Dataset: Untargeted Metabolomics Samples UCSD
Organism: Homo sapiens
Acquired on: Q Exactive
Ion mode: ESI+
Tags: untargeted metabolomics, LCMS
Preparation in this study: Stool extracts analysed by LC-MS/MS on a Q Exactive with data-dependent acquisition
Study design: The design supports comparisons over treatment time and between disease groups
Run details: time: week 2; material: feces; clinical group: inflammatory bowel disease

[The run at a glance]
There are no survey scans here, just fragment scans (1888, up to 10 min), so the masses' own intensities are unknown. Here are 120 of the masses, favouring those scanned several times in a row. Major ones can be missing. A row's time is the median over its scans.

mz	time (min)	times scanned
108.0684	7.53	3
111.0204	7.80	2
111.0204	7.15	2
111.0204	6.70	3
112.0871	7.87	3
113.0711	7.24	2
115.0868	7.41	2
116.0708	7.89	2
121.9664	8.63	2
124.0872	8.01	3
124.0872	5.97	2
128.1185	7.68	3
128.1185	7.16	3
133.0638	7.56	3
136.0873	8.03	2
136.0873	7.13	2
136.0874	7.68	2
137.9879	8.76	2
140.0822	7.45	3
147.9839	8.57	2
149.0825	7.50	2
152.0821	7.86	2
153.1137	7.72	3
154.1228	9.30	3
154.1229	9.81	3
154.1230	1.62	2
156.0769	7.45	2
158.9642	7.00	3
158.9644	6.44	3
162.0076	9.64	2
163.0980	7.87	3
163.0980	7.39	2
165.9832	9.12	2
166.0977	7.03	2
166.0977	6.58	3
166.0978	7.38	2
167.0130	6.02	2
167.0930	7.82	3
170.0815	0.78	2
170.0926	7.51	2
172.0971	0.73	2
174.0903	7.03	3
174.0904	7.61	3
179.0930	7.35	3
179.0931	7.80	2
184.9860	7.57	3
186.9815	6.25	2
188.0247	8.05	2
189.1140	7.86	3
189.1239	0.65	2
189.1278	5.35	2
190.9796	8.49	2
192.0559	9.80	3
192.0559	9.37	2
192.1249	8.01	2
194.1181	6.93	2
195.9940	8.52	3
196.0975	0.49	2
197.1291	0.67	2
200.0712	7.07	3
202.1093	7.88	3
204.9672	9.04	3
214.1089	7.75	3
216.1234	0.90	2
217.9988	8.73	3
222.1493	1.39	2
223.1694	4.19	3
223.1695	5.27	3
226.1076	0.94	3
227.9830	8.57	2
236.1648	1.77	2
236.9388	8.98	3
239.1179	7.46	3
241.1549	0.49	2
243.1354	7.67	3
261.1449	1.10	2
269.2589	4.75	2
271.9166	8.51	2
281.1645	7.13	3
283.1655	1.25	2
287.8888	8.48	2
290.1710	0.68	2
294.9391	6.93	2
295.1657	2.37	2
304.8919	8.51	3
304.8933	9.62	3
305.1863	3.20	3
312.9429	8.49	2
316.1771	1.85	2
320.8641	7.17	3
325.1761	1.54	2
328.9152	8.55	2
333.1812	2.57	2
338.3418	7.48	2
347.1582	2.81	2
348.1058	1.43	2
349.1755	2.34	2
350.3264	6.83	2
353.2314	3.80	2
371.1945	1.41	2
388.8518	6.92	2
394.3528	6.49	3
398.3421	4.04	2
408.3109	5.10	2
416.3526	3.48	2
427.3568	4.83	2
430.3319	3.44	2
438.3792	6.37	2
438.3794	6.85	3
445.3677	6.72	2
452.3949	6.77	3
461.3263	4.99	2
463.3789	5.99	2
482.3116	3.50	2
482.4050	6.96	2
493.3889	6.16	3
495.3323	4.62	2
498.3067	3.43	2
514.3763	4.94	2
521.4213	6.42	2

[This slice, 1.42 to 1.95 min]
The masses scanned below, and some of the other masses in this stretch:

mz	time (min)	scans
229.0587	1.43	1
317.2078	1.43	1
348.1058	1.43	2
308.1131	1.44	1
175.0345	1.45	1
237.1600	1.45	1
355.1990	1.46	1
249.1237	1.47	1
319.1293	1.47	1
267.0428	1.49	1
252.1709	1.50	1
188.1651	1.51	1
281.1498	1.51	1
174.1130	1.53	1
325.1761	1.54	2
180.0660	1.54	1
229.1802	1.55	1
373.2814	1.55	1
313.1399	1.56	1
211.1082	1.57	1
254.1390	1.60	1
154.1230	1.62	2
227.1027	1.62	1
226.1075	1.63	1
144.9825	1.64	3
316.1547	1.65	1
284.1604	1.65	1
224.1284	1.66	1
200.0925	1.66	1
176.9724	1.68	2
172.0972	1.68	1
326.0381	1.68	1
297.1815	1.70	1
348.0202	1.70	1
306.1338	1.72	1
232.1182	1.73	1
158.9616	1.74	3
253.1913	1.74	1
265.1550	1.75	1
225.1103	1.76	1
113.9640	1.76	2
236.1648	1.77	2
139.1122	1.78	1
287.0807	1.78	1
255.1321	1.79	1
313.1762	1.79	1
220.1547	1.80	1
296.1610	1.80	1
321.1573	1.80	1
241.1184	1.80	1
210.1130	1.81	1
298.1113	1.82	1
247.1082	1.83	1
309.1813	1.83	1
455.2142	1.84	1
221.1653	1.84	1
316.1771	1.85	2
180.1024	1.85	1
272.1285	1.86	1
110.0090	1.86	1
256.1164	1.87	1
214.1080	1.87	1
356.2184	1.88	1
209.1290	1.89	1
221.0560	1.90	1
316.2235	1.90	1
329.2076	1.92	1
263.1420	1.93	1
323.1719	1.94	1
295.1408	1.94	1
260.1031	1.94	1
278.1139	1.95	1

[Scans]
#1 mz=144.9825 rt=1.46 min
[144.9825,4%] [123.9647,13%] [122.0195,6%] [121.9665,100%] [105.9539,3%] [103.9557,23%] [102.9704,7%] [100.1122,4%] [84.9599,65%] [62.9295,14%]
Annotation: Likely inorganic or metal-containing ion.

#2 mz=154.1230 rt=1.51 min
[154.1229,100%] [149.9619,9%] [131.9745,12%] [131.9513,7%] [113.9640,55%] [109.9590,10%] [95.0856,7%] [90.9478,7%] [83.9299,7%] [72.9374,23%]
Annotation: Likely inorganic or metal-containing ion. This scan alone may not settle the call.

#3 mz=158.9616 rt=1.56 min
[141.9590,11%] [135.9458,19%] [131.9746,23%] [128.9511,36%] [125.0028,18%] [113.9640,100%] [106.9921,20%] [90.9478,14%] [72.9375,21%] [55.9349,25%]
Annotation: Likely salt cluster ion.

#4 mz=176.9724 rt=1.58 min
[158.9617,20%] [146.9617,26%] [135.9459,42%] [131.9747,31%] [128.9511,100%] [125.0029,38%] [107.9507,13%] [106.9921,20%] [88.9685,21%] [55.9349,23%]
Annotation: Likely inorganic or metal-containing ion.

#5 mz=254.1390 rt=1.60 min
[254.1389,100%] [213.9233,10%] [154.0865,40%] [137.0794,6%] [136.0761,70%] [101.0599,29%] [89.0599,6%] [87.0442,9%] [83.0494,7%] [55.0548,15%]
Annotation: C13H20NO4+; most likely C13H19NO4 as [M+H]+. No structure assigned.
Assigned peaks: 254.1389: C13H20NO4+ (precursor); 154.0865: C8H12NO2+; 136.0761: C8H10NO+; 101.0599: C5H9O2+; 89.0599: C4H9O2+; 87.0442: C4H7O2+; 83.0494: C5H7O+; 55.0548: C4H7+

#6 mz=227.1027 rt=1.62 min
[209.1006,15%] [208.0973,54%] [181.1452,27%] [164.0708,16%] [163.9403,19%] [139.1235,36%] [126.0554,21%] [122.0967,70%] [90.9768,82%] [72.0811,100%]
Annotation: C10H15N2O4+; most likely C10H14N2O4 as [M+H]+. No structure assigned.
Assigned peaks: 164.0708: C9H10NO2+ (loss of CH5NO2); 139.1235: C8H15N2+ (loss of C2O4); 126.0554: C6H8NO2+; 122.0967: C8H12N+; 72.0811: C4H10N+
Chance of each structure for C10H14N2O4 [M+H]+: Porphobilinogen, NCc1[nH]cc(CCC(=O)O)c1CC(=O)O (0.26); CCNCCOc1ccc([N+](=O)[O-])c(O)c1 (in silico) (0.03); other (0.71)

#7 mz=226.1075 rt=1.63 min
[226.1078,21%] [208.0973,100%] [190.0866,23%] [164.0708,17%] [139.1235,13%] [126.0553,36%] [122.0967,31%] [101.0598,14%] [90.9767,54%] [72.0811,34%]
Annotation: C11H16NO4+; most likely C11H15NO4 as [M+H]+. No structure assigned.
Assigned peaks: 226.1078: C11H16NO4+ (precursor); 208.0973: C11H14NO3+ (loss of H2O); 190.0866: C11H12NO2+ (loss of 2 H2O); 164.0708: C9H10NO2+ (loss of C2H6O2); 126.0553: C6H8NO2+; 122.0967: C8H12N+; 101.0598: C5H9O2+; 72.0811: C4H10N+

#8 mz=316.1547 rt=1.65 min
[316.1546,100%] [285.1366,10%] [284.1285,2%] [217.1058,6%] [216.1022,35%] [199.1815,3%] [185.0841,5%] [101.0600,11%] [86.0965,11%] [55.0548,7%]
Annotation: Composition C18H22NO4+; not identified further.
Assigned peaks: 316.1546: C18H22NO4+ (precursor); 285.1366: C17H19NO3+•; 284.1285: C17H18NO3+ (loss of CH4O); 216.1022: C13H14NO2+; 185.0841: C12H11NO+•; 101.0600: C5H9O2+; 86.0965: C5H12N+; 55.0548: C4H7+

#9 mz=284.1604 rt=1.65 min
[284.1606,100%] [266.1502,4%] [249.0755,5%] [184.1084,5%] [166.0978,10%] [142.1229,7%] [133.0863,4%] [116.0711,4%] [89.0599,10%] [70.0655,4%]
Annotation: Best ion formula, uncertain: C13H22N3O4+. Another ion of the same compound would help confirm this.
Assigned peaks: 284.1606: C13H22N3O4+ (precursor); 266.1502: C13H20N3O3+ (loss of H2O); 184.1084: C8H14N3O2+; 166.0978: C8H12N3O+; 142.1229: C8H16NO+; 133.0863: C6H13O3+; 116.0711: C5H10NO2+; 89.0599: C4H9O2+; 70.0655: C4H8N+

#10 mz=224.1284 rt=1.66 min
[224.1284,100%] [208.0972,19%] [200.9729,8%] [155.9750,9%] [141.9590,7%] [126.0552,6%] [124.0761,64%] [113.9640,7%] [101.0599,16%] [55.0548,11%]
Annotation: Composition C12H18NO3+; not identified further.
Assigned peaks: 224.1284: C12H18NO3+ (precursor); 208.0972: C11H14NO3+ (loss of CH4); 126.0552: C6H8NO2+ (loss of C6H10O); 124.0761: C7H10NO+; 101.0599: C5H9O2+; 55.0548: C4H7+

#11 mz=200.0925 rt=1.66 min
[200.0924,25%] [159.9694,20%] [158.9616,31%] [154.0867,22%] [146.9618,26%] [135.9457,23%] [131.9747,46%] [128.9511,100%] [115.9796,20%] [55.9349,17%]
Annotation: Best ion formula, uncertain: C9H14NO4+. This scan alone may not settle the call. Much of the strong signal is not assigned to this ion.

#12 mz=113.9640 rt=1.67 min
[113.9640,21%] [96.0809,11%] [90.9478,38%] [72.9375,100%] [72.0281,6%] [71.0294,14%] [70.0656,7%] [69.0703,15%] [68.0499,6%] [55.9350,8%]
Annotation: Probably not a sample metabolite as such: iron adduct ion, FeC2H4NO+.

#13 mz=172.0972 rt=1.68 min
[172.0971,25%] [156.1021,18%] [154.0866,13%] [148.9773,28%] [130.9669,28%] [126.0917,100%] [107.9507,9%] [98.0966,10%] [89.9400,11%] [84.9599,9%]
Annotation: C8H14NO3+; most likely C8H13NO3 as [M+H]+. No structure assigned.
Assigned peaks: 172.0971: C8H14NO3+ (precursor); 154.0866: C8H12NO2+ (loss of H2O); 126.0917: C7H12NO+ (loss of CH2O2); 98.0966: C6H12N+ (loss of C2H2O3)

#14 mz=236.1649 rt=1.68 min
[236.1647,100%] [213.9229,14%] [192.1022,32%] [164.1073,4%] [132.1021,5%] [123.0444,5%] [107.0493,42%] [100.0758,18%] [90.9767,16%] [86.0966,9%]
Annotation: C14H22NO2+; most likely C14H21NO2 as [M+H]+. No structure assigned.
Assigned peaks: 236.1647: C14H22NO2+ (precursor); 192.1022: C11H14NO2+ (loss of C3H8); 164.1073: C10H14NO+ (loss of C4H8O); 132.1021: C6H14NO2+; 123.0444: C7H7O2+; 107.0493: C7H7O+; 100.0758: C5H10NO+; 86.0966: C5H12N+

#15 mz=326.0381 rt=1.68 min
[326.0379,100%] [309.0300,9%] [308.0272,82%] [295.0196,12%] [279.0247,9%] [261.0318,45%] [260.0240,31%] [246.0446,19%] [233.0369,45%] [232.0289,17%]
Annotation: [M+H]+ of C11H11N5O3S2, probably Urothion, CSc1c(C(O)CO)sc2nc3nc(N)[nH]c(=O)c3nc12. Class: Pteridines and derivatives.
Assigned peaks: 326.0379: C11H12N5O3S2+ (precursor); 308.0272: C11H10N5O2S2+ (loss of H2O); 295.0196: C10H9N5O2S2+•; 279.0247: C10H9N5OS2+•; 261.0318: C10H7N5O2S+•; 260.0240: C10H6N5O2S+; 246.0446: C10H8N5OS+ (loss of CH4O2S); 233.0369: C9H7N5OS+•; 232.0289: C9H6N5OS+ (loss of C2H6O2S)
Chance of each structure for C11H11N5O3S2 [M+H]+: Urothion, CSc1c(C(O)CO)sc2nc3nc(N)[nH]c(=O)c3nc12 (0.76); other (0.24)

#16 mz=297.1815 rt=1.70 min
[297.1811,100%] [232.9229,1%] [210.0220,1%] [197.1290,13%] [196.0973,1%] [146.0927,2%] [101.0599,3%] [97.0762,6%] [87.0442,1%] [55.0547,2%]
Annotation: Best ion formula, uncertain: C15H25N2O4+.
Assigned peaks: 297.1811: C15H25N2O4+ (precursor); 197.1290: C10H17N2O2+; 196.0973: C10H14NO3+; 101.0599: C5H9O2+; 97.0762: C5H9N2+; 87.0442: C4H7O2+; 55.0547: C4H7+

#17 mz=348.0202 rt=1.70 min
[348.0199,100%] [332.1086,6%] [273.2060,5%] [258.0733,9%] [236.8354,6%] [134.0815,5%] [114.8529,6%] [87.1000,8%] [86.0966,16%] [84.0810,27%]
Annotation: Elutes with scan 15, and together they fit one molecule, C11H11N5O3S2, as [M+H]+ there and [M+Na]+ here. The ion is then C11H11N5NaO3S2+.

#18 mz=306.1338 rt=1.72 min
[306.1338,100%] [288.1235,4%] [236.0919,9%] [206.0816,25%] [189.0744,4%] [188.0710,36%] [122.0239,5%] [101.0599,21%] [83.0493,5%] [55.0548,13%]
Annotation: Best ion formula, uncertain: C16H20NO5+.
Assigned peaks: 306.1338: C16H20NO5+ (precursor); 288.1235: C16H18NO4+ (loss of H2O); 236.0919: C12H14NO4+ (loss of C4H6O); 206.0816: C11H12NO3+; 188.0710: C11H10NO2+; 122.0239: C6H4NO2+; 101.0599: C5H9O2+; 83.0493: C5H7O+; 55.0548: C4H7+

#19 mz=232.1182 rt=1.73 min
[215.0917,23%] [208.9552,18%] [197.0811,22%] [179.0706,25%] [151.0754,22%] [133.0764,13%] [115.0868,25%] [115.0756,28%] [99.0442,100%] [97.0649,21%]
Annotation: C10H18NO5+; most likely C10H14O5 as [M+NH4]+. No structure assigned.
Assigned peaks: 215.0917: C10H15O5+ (loss of NH3); 197.0811: C10H13O4+ (loss of H2O + NH3); 179.0706: C10H11O3+ (loss of 2 H2O + NH3); 151.0754: C9H11O2+; 115.0756: C6H11O2+; 99.0442: C5H7O2+; 97.0649: C6H9O+
Chance of each structure for C10H14O5 [M+NH4]+: 5-(2-methyl-5-oxooxolan-2-yl)-4-oxopentanoic acid, CC1(CC(=O)CCC(=O)O)CCC(=O)O1 (0.20); O=C1CCC(=O)OC2(O)CCCCC2O1 (0.12); CC1OC(=O)CCC(=O)CC(O)C2OC12 (0.05); CC(=O)CCC(=O)CC(=O)CCC(=O)O (in silico) (0.04); CC12CCCC(CCC(=O)O)(O1)C(=O)O2 (0.03); other (0.56)

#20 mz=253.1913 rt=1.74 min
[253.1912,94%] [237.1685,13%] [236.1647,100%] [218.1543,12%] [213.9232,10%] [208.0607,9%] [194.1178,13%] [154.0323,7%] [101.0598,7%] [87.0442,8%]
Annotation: Appears at about the same time as scan 14, and together they fit one molecule, C14H21NO2, as [M+H]+ there and [M+NH4]+ here. That would make the ion C14H25N2O2+.
Assigned peaks: 253.1912: C14H25N2O2+ (precursor); 236.1647: C14H22NO2+ (loss of NH3); 218.1543: C14H20NO+ (loss of H2O + NH3); 194.1178: C11H16NO2+ (loss of C3H9N); 101.0598: C5H9O2+; 87.0442: C4H7O2+

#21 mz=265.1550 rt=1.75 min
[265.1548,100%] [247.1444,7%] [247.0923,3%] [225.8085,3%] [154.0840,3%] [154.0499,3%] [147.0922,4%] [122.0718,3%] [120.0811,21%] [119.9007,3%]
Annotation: Composition C14H21N2O3+; not identified further.
Assigned peaks: 265.1548: C14H21N2O3+ (precursor); 247.1444: C14H19N2O2+ (loss of H2O); 154.0499: C7H8NO3+; 147.0922: C9H11N2+; 120.0811: C8H10N+

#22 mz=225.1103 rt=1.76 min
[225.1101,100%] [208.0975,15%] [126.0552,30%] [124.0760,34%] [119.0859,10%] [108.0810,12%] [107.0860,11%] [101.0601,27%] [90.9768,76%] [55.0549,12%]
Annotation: Composition C10H18NaO4+; not identified further. Another ion of the same compound would help confirm this.

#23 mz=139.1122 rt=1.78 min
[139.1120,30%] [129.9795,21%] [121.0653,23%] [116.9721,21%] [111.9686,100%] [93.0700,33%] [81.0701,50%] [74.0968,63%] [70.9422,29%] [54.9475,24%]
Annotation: Best ion formula, uncertain: C9H15O+. Much of the strong signal is not assigned to this ion.

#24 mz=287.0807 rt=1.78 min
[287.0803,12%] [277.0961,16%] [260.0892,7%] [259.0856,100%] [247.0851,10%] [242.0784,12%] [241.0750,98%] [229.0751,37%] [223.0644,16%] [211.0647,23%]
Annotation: Precursor loses CO to 259.0856, CH2O2 to 241.0750, CH2O2 + H2O to 223.0644. Formula candidates: C10H15N4O4S+, score 0.17.

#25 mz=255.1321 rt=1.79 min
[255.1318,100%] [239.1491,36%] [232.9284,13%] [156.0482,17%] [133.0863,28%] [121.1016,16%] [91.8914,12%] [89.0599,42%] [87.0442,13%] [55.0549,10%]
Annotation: C10H20N2NaO4+; most likely C10H20N2O4 as [M+Na]+. No structure assigned. Class: Carboxylic acids and derivatives. This scan alone may not settle the call.
Assigned peaks: 255.1318: C10H20N2NaO4+ (precursor); 133.0863: C6H13O3+; 121.1016: C9H13+; 89.0599: C4H9O2+; 87.0442: C4H7O2+; 55.0549: C4H7+

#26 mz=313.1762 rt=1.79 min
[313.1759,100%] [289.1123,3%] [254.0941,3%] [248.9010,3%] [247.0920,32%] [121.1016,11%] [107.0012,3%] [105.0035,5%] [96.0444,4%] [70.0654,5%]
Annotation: Best ion formula, uncertain: C15H25N2O5+. Another ion of the same compound would help confirm this.

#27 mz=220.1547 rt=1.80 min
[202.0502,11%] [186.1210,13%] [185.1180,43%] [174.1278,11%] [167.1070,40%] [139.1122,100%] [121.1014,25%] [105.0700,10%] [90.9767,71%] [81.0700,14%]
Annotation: Composition C10H22NO4+; not identified further.
Assigned peaks: 185.1180: C10H17O3+ (loss of H2O + NH3); 167.1070: C10H15O2+ (loss of 2 H2O + NH3); 139.1122: C9H15O+; 121.1014: C9H13+; 105.0700: C8H9+; 81.0700: C6H9+

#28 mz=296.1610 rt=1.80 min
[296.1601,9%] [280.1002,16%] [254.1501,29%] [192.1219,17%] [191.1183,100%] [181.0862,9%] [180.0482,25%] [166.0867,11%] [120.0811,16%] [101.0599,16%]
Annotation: Best ion formula, uncertain: C14H22N3O4+.
Assigned peaks: 296.1601: C14H22N3O4+ (precursor); 254.1501: C12H20N3O3+ (loss of C2H2O); 191.1183: C11H15N2O+; 181.0862: C10H13O3+; 166.0867: C9H12NO2+; 120.0811: C8H10N+; 101.0599: C5H9O2+
Chance of each structure for C14H18N2O4 [M+NH4]+: 2-(2-acetamidopropanoylamino)-3-phenylpropanoic acid, CC(=O)NC(C)C(=O)NC(Cc1ccccc1)C(=O)O (0.15); other (0.85)

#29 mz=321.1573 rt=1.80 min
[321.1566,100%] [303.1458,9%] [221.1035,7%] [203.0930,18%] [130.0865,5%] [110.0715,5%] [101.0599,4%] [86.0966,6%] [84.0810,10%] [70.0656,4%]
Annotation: Precursor loses H2O to 303.1458. Low-mass fragments fit 130.0865 C6H12NO2+, 110.0715 C5H8N3+, 101.0599 C5H9O2+, 86.0966 C5H12N+, 84.0810 C5H10N+, 70.0656 C4H8N+. Often a marker: 110.0715 (histidine immonium), 86.0966 (leucine or isoleucine immonium), 84.0810 (lysine or pipecolate immonium); isomers are possible.

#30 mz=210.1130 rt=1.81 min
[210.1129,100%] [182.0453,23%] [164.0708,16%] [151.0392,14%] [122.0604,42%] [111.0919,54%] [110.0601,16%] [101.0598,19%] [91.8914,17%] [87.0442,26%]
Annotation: C11H16NO3+; most likely C11H15NO3 as [M+H]+. No structure assigned.
Assigned peaks: 210.1129: C11H16NO3+ (precursor); 164.0708: C9H10NO2+ (loss of C2H6O); 151.0392: C8H7O3+ (loss of C3H9N); 122.0604: C7H8NO+ (loss of C4H8O2); 110.0601: C6H8NO+; 101.0598: C5H9O2+; 87.0442: C4H7O2+

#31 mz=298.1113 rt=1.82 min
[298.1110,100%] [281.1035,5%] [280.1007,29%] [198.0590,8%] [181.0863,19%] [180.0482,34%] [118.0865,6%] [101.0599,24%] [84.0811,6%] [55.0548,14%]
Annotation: Best ion formula, uncertain: C14H20NO4S+.
Assigned peaks: 298.1110: C14H20NO4S+ (precursor); 280.1007: C14H18NO3S+ (loss of H2O); 198.0590: C9H12NO2S+; 181.0863: C10H13O3+; 180.0482: C9H10NOS+; 118.0865: C5H12NO2+; 101.0599: C5H9O2+; 84.0811: C5H10N+; 55.0548: C4H7+

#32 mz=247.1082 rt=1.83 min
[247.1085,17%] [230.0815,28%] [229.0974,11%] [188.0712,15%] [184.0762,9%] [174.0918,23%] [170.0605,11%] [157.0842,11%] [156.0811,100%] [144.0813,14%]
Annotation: C13H15N2O3+; most likely C13H14N2O3 as [M+H]+. No structure assigned.
Assigned peaks: 247.1085: C13H15N2O3+ (precursor); 230.0815: C13H12NO3+ (loss of NH3); 229.0974: C13H13N2O2+ (loss of H2O); 188.0712: C11H10NO2+ (loss of C2H5NO); 184.0762: C12H10NO+ (loss of CH5NO2); 174.0918: C11H12NO+ (loss of C2H3NO2); 170.0605: C11H8NO+ (loss of C2H7NO2); 156.0811: C11H10N+ (loss of C2H5NO3); 144.0813: C10H10N+
Chance of each structure for C13H14N2O3 [M+H]+: O=C(O)C1Cc2c([nH]c3ccccc23)C(CO)N1 (0.43); 2-amino-5-(1H-indol-3-yl)-4-oxopentanoic acid, NC(CC(=O)Cc1c[nH]c2ccccc12)C(=O)O (0.04); other (0.53)

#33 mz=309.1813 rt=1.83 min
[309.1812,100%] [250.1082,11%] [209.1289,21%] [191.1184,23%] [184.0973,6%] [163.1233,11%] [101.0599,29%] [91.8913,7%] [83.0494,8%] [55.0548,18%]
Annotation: Composition C16H25N2O4+; not identified further.
Assigned peaks: 309.1812: C16H25N2O4+ (precursor); 250.1082: C13H16NO4+ (loss of C3H9N); 209.1289: C11H17N2O2+; 191.1184: C11H15N2O+; 184.0973: C9H14NO3+; 163.1233: C10H15N2+; 101.0599: C5H9O2+; 83.0494: C5H7O+; 55.0548: C4H7+

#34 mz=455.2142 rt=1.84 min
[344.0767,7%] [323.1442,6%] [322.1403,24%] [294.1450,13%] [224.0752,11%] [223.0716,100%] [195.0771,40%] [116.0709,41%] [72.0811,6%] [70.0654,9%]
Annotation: Best ion formula, uncertain: C20H31N4O8+. Another ion of the same compound would help confirm this.
Assigned peaks: 322.1403: C15H20N3O5+; 294.1450: C14H20N3O4+; 223.0716: C10H11N2O4+; 195.0771: C9H11N2O3+; 116.0709: C5H10NO2+; 72.0811: C4H10N+; 70.0654: C4H8N+

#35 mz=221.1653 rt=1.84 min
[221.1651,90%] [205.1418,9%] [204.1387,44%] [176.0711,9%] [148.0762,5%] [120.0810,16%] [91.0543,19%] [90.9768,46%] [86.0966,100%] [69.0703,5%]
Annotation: C13H21N2O+; most likely C13H20N2O as [M+H]+. No structure assigned.
Assigned peaks: 221.1651: C13H21N2O+ (precursor); 204.1387: C13H18NO+ (loss of NH3); 148.0762: C9H10NO+ (loss of C4H11N); 120.0810: C8H10N+; 91.0543: C7H7+; 86.0966: C5H12N+; 69.0703: C5H9+
Chance of each structure for C13H20N2O [M+H]+: N-(5-aminopentyl)-2-phenylacetamide, NCCCCCNC(=O)Cc1ccccc1 (in silico) (0.23); other (0.77)

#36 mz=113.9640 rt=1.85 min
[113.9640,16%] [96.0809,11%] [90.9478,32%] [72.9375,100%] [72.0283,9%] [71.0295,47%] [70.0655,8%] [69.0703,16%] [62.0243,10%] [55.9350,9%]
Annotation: Probably not a sample metabolite as such: iron adduct ion, FeC2H4NO+.

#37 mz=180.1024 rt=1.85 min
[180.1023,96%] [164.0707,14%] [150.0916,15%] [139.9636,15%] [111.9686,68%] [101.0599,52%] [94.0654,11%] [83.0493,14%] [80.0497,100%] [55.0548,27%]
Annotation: Best ion formula, uncertain: C10H14NO2+.
Assigned peaks: 180.1023: C10H14NO2+ (precursor); 164.0707: C9H10NO2+ (loss of CH4); 150.0916: C9H12NO+ (loss of CH2O); 101.0599: C5H9O2+ (loss of C5H5N); 94.0654: C6H8N+ (loss of C4H6O2); 83.0493: C5H7O+ (loss of C5H7NO); 80.0497: C5H6N+; 55.0548: C4H7+
Chance of each structure for C10H14NO2 [M]+: carboxybutylpyridinium, O=C(O)CCCC[n+]1ccccc1 (0.14); other (0.86)

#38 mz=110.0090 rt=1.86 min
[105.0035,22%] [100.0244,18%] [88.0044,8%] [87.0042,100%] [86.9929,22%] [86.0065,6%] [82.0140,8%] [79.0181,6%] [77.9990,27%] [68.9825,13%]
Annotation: Probably not a sample metabolite as such: magnesium adduct ion, MgC3H4NO2+.

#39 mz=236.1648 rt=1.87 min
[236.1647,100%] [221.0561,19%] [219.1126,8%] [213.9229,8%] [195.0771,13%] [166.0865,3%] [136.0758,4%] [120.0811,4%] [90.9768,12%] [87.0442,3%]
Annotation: C14H22NO2+; most likely C14H21NO2 as [M+H]+. No structure assigned.

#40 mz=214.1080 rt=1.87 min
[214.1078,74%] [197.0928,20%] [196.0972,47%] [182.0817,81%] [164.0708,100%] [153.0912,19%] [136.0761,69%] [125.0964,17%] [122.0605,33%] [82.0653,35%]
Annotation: C10H16NO4+; most likely C10H15NO4 as [M+H]+. No structure assigned.
Assigned peaks: 214.1078: C10H16NO4+ (precursor); 196.0972: C10H14NO3+ (loss of H2O); 182.0817: C9H12NO3+ (loss of CH4O); 164.0708: C9H10NO2+; 153.0912: C9H13O2+ (loss of CH3NO2); 136.0761: C8H10NO+ (loss of C2H6O3); 125.0964: C8H13O+ (loss of C2H3NO3); 122.0605: C7H8NO+ (loss of C3H8O3); 82.0653: C5H8N+

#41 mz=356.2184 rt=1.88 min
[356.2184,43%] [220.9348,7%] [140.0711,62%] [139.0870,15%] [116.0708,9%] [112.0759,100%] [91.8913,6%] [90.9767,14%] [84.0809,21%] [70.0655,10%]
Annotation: C17H30N3O5+; most likely C17H29N3O5 as [M+H]+. No structure assigned.
Assigned peaks: 356.2184: C17H30N3O5+ (precursor); 140.0711: C7H10NO2+; 139.0870: C7H11N2O+; 116.0708: C5H10NO2+; 112.0759: C6H10NO+; 84.0809: C5H10N+; 70.0655: C4H8N+

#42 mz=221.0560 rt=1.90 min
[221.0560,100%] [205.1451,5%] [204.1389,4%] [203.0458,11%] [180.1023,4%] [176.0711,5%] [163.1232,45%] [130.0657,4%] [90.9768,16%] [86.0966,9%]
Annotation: Precursor loses H2O to 203.0458.

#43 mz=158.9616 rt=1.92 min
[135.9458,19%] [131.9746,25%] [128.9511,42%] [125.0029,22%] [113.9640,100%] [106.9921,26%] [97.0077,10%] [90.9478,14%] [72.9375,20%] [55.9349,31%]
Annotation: Likely salt cluster ion.

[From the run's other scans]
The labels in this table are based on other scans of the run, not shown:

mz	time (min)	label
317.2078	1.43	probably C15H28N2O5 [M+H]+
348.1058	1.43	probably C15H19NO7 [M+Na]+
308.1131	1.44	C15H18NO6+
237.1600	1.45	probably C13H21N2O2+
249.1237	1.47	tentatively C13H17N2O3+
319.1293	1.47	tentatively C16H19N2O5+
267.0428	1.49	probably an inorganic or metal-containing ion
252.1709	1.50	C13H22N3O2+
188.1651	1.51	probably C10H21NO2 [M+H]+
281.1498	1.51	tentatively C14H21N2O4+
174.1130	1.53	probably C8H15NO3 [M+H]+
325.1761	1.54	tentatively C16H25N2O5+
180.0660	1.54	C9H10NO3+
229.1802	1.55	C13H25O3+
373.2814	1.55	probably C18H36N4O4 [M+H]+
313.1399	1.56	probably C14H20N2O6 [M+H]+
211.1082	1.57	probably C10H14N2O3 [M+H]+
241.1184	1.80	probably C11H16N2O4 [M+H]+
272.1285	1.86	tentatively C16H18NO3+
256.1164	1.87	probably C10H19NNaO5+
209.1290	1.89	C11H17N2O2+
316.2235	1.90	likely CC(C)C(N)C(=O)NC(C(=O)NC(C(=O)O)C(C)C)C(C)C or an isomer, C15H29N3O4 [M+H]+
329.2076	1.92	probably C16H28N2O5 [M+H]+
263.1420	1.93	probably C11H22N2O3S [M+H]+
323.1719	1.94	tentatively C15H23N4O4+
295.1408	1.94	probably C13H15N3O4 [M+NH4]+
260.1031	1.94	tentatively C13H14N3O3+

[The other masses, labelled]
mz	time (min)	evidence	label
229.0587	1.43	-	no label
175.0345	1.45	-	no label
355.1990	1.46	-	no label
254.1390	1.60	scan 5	probably C13H19NO4 [M+H]+
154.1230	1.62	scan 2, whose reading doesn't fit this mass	no label
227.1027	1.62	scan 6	probably C10H14N2O4 [M+H]+
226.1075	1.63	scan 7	probably C11H15NO4 [M+H]+
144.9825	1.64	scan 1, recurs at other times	probably an inorganic or metal-containing ion (perhaps background, or a peak's tail)
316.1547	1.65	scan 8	C18H22NO4+
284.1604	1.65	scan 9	tentatively C13H22N3O4+
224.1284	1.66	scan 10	C12H18NO3+
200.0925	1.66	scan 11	tentatively C9H14NO4+ (the spectrum may be mixed)
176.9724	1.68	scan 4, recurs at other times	probably an inorganic or metal-containing ion (perhaps background, or a peak's tail)
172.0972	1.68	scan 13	probably C8H13NO3 [M+H]+
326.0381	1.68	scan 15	likely Urothion, C11H11N5O3S2 [M+H]+
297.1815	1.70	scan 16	tentatively C15H25N2O4+
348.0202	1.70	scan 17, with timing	probably [M+Na]+ of the molecule that gives 326.0381 (likely Urothion)
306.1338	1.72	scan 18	tentatively C16H20NO5+
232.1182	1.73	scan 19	probably C10H14O5 [M+NH4]+
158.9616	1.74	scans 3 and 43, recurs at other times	probably a salt cluster ion (perhaps background, or a peak's tail)
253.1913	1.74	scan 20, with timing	probably [M+NH4]+ of the molecule that gives 236.1648 (C14H21NO2)
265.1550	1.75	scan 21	C14H21N2O3+
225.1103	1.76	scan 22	probably C10H18NaO4+
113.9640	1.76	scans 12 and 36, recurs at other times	probably an iron adduct ion (perhaps background, or a peak's tail)
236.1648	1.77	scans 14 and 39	probably C14H21NO2 [M+H]+
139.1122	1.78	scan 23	tentatively C9H15O+ (the spectrum may be mixed)
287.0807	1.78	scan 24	no label
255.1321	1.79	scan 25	probably C10H20N2O4 [M+Na]+
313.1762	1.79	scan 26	tentatively C15H25N2O5+
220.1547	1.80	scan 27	C10H22NO4+
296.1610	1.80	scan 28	tentatively C14H22N3O4+
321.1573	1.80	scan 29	no label
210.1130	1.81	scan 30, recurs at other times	probably C11H15NO3 [M+H]+ (perhaps background, or a peak's tail)
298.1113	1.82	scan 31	tentatively C14H20NO4S+
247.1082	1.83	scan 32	probably C13H14N2O3 [M+H]+
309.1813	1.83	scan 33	C16H25N2O4+
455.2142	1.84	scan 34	tentatively C20H31N4O8+
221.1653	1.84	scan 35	probably C13H20N2O [M+H]+
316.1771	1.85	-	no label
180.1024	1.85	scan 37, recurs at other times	tentatively C10H14NO2+ (perhaps background, or a peak's tail)
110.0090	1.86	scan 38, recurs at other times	probably a magnesium adduct ion (perhaps background, or a peak's tail)
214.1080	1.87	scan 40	probably C10H15NO4 [M+H]+
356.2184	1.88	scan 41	probably C17H29N3O5 [M+H]+
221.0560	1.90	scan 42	no label
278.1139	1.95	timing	probably [M+H]+ of the molecule that gives 295.1408 (C13H15N3O4)

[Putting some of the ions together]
- At 1.68 min, 2 masses probably come from one molecule, likely Urothion (C11H11N5O3S2): 326.0381 [M+H]+ and 348.0202 [M+Na]+.
- At 1.77 min, 2 masses probably come from one molecule, C14H21NO2: 236.1648 [M+H]+ and 253.1913 [M+NH4]+.
- At 1.94 min, 2 masses probably come from one molecule, C13H15N3O4: 295.1408 [M+NH4]+ and 278.1139 [M+H]+.